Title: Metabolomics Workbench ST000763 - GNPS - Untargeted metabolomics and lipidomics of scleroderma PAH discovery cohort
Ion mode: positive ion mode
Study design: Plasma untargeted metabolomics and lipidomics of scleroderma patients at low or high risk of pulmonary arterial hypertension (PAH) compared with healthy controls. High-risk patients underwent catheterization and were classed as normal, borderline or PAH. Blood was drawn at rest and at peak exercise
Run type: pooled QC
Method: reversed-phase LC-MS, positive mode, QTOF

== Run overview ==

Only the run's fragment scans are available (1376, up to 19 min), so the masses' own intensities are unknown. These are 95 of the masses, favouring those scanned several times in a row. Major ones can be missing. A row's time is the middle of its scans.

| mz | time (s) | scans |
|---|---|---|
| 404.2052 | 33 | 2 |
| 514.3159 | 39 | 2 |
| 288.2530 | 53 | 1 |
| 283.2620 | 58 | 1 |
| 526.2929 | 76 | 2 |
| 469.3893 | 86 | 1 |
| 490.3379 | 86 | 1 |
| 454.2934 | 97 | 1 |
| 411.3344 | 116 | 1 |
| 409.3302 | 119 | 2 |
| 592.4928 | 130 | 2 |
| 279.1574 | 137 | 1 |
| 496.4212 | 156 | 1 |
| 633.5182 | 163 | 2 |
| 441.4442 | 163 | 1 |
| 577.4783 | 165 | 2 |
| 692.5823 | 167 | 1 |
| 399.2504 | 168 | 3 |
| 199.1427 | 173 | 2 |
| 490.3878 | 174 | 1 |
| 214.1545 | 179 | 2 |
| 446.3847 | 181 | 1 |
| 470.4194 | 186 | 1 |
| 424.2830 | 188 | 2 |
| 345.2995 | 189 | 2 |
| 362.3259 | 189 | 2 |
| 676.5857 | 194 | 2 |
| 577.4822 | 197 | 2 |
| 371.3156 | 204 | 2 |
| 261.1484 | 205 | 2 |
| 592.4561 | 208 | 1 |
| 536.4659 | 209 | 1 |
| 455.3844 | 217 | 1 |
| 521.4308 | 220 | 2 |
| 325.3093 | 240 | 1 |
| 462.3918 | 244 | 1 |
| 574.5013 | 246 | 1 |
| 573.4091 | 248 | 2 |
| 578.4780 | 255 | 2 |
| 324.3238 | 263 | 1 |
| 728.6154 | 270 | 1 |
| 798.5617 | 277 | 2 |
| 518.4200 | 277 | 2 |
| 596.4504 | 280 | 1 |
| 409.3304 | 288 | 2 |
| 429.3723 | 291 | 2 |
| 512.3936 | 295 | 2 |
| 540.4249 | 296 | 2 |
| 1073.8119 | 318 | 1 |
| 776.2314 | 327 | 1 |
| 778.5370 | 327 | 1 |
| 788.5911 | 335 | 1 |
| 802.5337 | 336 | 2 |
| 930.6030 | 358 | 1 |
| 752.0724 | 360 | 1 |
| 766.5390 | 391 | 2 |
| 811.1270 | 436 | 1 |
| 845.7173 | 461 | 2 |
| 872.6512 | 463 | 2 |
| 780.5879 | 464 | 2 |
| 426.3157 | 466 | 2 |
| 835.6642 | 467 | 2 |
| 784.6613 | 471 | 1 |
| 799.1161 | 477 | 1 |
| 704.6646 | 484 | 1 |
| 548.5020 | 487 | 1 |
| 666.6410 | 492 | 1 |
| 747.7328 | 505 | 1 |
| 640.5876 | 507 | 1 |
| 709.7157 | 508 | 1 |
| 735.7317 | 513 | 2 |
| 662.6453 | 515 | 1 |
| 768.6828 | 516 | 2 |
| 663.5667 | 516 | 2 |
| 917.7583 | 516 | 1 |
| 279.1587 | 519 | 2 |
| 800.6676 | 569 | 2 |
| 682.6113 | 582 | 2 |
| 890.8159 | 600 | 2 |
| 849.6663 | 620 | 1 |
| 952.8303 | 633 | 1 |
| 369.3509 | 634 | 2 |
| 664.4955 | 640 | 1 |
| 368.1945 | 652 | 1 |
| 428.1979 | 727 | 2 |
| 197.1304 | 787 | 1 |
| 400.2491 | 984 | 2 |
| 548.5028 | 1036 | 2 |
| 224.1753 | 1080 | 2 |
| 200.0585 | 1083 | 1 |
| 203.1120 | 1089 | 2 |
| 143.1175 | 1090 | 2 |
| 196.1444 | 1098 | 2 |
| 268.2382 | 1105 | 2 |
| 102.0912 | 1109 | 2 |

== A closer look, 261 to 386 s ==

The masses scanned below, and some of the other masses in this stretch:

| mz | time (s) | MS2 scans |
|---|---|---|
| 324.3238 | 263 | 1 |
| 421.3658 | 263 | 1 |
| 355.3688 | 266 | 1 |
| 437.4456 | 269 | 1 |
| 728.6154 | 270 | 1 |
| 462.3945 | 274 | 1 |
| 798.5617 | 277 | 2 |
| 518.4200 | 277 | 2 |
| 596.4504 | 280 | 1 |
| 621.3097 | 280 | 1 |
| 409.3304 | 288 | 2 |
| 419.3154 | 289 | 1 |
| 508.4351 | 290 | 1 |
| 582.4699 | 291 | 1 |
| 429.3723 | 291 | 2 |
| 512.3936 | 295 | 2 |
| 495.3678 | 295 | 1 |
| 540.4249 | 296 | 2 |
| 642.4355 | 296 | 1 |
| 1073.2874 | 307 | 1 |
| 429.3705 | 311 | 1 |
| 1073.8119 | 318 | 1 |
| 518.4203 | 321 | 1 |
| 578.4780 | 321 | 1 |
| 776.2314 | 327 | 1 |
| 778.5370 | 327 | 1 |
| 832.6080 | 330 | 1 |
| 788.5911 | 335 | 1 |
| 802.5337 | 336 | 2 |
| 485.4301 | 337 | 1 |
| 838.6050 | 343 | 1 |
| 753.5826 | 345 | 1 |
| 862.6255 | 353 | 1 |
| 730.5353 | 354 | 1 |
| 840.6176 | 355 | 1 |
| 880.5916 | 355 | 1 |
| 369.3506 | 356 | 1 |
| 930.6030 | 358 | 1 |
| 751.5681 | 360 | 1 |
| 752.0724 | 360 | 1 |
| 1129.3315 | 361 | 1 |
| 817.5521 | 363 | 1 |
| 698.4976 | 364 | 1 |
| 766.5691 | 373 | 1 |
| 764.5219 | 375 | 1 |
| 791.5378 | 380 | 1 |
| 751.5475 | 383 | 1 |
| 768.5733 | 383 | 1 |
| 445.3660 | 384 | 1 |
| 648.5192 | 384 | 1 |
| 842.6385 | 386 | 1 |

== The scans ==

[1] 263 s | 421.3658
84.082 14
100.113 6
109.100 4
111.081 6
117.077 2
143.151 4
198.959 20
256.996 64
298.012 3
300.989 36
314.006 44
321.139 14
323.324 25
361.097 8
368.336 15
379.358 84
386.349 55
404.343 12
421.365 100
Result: Losses from the precursor: C2H2O to 379.358. Fragments with one fitting formula: 111.081 C7H11O+, 100.113 C6H14N+.

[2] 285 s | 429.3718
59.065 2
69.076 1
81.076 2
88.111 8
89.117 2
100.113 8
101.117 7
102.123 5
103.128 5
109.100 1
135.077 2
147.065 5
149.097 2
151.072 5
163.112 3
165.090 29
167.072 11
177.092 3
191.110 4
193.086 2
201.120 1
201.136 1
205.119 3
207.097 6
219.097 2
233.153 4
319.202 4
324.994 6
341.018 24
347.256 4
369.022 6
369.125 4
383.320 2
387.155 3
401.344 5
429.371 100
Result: The ion is C29H49O2+.

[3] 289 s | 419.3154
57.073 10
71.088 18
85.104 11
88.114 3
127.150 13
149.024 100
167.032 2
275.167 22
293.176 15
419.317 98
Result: C26H43O4+; most likely C26H42O4 as [M+H]+. No structure assigned. Confidence 0.80. Class: Benzene and substituted derivatives. A better scan would help confirm this.
Possible structures for C26H42O4 [M+H]+ (probability): Diisononyl phthalate, CC(C)CCCCCCOC(=O)c1ccccc1C(=O)OCCCCCCC(C)C: 0.24; bis(4,5-dimethylheptyl) benzene-1,2-dicarboxylate, CCC(C)C(C)CCCOC(=O)c1ccccc1C(=O)OCCCC(C)C(C)CC: 0.03; bis(4,5,5-trimethylhexyl) benzene-1,2-dicarboxylate, CC(CCCOC(=O)c1ccccc1C(=O)OCCCC(C)C(C)(C)C)C(C)(C)C: 0.03; Bis(3,5,5-trimethylhexyl) phthalate, CC(CCOC(=O)c1ccccc1C(=O)OCCC(C)CC(C)(C)C)CC(C)(C)C: 0.03; other: 0.67
Annotated peaks: 419.317: C26H43O4+ precursor; 293.176: C17H25O4+ (C9H18 lost); 149.024: C8H5O3+

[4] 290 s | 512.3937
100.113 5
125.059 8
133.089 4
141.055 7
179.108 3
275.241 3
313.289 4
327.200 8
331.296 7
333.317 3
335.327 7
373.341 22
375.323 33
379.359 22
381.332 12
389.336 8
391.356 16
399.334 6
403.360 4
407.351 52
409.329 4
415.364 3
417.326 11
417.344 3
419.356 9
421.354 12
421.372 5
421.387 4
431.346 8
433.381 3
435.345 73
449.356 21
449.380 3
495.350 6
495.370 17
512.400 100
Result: Losses from the precursor: NH3 to 495.370. Fragments with one fitting formula: 100.113 C6H14N+.

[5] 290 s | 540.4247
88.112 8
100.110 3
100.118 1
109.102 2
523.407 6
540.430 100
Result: Fragments with one fitting formula: 109.102 C8H13+, 88.112 C5H14N+.

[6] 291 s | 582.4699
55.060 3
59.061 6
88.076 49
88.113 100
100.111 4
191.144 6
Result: Fragments with one fitting formula: 88.113 C5H14N+, 88.076 C4H10NO+. Candidate ion formulas, none certain: C34H64NO6+, score 0.68.

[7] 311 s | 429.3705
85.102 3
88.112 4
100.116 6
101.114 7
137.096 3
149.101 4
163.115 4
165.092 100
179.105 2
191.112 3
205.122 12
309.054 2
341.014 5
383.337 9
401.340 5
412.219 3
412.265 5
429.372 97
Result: The ion is C29H49O2+. A better scan would help confirm this. Confidence 0.96.
Annotated peaks: 429.372: C29H49O2+ precursor; 401.340: C27H45O2+ (C2H4 lost); 205.122: C13H17O2+; 165.092: C10H13O2+

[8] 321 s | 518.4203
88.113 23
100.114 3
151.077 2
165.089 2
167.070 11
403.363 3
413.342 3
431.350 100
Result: Candidate ion formulas, none certain: C32H56NO4+, score 0.58. Assuming C32H56NO4+: assigned ions: 431.350 C28H47O3+, 167.070 C9H11O3+.

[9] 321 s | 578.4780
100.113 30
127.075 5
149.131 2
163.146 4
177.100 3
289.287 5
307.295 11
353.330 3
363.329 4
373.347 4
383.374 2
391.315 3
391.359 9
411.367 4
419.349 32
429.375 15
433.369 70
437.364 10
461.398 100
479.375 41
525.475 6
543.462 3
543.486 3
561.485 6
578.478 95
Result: Candidate ion formulas, none certain: C35H64NO5+, score 0.61. Assuming C35H64NO5+: assigned product ions: 479.375 C29H51O5+, 461.398 C30H53O3+, 437.364 C27H49O4+, 433.369 C28H49O3+, 429.375 C29H49O2+, 391.359 C26H47O2+, 127.075 C7H11O2+.

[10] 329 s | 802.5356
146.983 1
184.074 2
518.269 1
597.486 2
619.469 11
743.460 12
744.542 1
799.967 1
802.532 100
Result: Likely the lipid PC 36:5 (C44H78NO8P, [M+Na]+). Confidence 0.86.
Annotated peaks: 802.532: C44H78NNaO8P+ precursor; 743.460: C41H69NaO8P+ (C3H9N lost); 146.983: C4H4O4P+

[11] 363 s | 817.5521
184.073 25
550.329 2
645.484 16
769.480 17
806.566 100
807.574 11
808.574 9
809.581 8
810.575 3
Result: Best ion formula, uncertain: C45H80NNaO8P+. What was isolated is the M+1 isotope of that ion.

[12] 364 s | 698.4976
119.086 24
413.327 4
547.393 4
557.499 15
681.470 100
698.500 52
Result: Best ion formula, uncertain: C42H68NO7+. Confidence 0.58.
Possible structures for C42H64O7 [M+NH4]+ (probability): CCCCCCCCCCCCCCCCCC(=O)OCC(O)C1OC(c2ccc(C)c(C)c2)OC2COC(c3ccc(C)c(C)c3)OC21: 0.14; other: 0.86
Annotated peaks: 698.500: C42H68NO7+ precursor; 681.470: C42H65O7+ (NH3 lost); 557.499: C40H63N+•; 119.086: C9H11+

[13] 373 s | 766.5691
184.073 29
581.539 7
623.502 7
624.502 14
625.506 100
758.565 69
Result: The ion is C44H81NO7P+.

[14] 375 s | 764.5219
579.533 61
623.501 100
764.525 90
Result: Best ion formula, uncertain: C43H75NO8P+.

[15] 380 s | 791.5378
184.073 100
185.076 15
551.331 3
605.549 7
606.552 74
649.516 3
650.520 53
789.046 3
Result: Best ion formula, uncertain: C45H77NO8P+. Confidence 0.78. Class: Glycerophospholipids. What was isolated is the M+1 isotope of that ion.

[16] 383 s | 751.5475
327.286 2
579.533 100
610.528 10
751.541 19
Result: Best ion formula, uncertain: C40H80O10P+.
Annotated peaks: 751.541: C40H80O10P+ precursor; 579.533: C37H71O4+ (C3H9O6P lost)

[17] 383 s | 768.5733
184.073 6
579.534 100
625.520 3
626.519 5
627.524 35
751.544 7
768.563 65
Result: phosphatidylglycerol (or its isomer BMP); PG 34:0; C40H79O10P; [M+NH4]+. Sum composition; the individual chains are not resolved.
Annotated peaks: 751.544: C40H80O10P+ (NH3 lost); 627.524: C37H71O7+; 579.534: C37H71O4+

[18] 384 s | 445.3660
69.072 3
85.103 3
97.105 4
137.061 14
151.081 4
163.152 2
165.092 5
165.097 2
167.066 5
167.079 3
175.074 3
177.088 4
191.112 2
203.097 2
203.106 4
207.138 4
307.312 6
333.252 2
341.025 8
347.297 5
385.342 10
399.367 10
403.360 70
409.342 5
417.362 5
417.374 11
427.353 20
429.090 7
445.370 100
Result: The ion is C29H49O3+. A better scan would help confirm this.

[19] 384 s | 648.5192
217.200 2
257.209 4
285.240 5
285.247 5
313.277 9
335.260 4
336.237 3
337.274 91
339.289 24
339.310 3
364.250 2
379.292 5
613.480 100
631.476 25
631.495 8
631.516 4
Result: Best ion formula, uncertain: C39H70NO6+.
Annotated peaks: 631.495: C39H67O6+ (NH3 lost); 613.480: C39H65O5+ (H2O + NH3 lost); 339.289: C21H39O3+; 337.274: C21H37O3+

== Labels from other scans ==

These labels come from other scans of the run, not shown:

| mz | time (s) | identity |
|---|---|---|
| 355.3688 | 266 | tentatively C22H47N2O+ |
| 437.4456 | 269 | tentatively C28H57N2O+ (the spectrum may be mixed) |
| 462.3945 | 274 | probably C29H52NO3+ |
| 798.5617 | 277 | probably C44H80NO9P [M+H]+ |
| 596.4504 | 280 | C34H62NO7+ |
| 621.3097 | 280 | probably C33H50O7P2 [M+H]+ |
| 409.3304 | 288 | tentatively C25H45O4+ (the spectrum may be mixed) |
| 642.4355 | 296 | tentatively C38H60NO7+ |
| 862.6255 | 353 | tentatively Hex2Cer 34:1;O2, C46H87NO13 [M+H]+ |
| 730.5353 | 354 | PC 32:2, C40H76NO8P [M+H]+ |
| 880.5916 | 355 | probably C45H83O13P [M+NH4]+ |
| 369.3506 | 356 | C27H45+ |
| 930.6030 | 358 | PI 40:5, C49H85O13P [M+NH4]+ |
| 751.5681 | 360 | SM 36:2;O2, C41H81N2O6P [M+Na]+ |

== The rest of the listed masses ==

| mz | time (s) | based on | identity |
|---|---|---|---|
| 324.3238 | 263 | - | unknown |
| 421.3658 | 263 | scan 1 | unknown |
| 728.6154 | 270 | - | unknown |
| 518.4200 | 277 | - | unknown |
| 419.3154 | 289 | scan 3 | probably C26H42O4 [M+H]+ |
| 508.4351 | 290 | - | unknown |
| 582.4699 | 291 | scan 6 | unknown |
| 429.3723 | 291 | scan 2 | probably C29H49O2+ |
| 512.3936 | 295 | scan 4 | unknown |
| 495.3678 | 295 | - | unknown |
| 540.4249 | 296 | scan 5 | unknown |
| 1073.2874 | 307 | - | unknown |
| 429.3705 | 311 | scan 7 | probably C29H49O2+ |
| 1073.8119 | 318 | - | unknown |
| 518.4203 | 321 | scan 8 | unknown |
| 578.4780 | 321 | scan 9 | unknown |
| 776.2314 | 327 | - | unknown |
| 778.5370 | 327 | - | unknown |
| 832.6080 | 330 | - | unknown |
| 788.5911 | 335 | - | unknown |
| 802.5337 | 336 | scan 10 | likely PC 36:5, C44H78NO8P [M+Na]+ |
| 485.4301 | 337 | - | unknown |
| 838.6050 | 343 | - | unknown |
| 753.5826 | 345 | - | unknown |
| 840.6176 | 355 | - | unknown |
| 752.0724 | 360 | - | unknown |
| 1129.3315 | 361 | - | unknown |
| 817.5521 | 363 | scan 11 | perhaps an isotope peak of C45H80NNaO8P+ |
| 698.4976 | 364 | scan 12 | tentatively C42H68NO7+ |
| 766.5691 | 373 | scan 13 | probably C44H81NO7P+ |
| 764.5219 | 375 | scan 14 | tentatively C43H75NO8P+ |
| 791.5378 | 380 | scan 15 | perhaps an isotope peak of C45H77NO8P+ |
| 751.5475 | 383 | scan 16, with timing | probably [M+H]+ of the molecule that gives 768.5733 (PG 34:0 or its isomer BMP) |
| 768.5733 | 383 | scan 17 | PG 34:0 or its isomer BMP, C40H79O10P [M+NH4]+ |
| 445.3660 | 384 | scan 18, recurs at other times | probably C29H49O3+ (perhaps background, or a peak's tail) |
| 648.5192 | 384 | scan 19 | tentatively C39H70NO6+ |
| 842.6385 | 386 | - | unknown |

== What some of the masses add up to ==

- At 383 s, 2 masses probably come from one molecule, PG 34:0 or its isomer BMP (C40H79O10P): 768.5733 [M+NH4]+ and 751.5475 [M+H]+.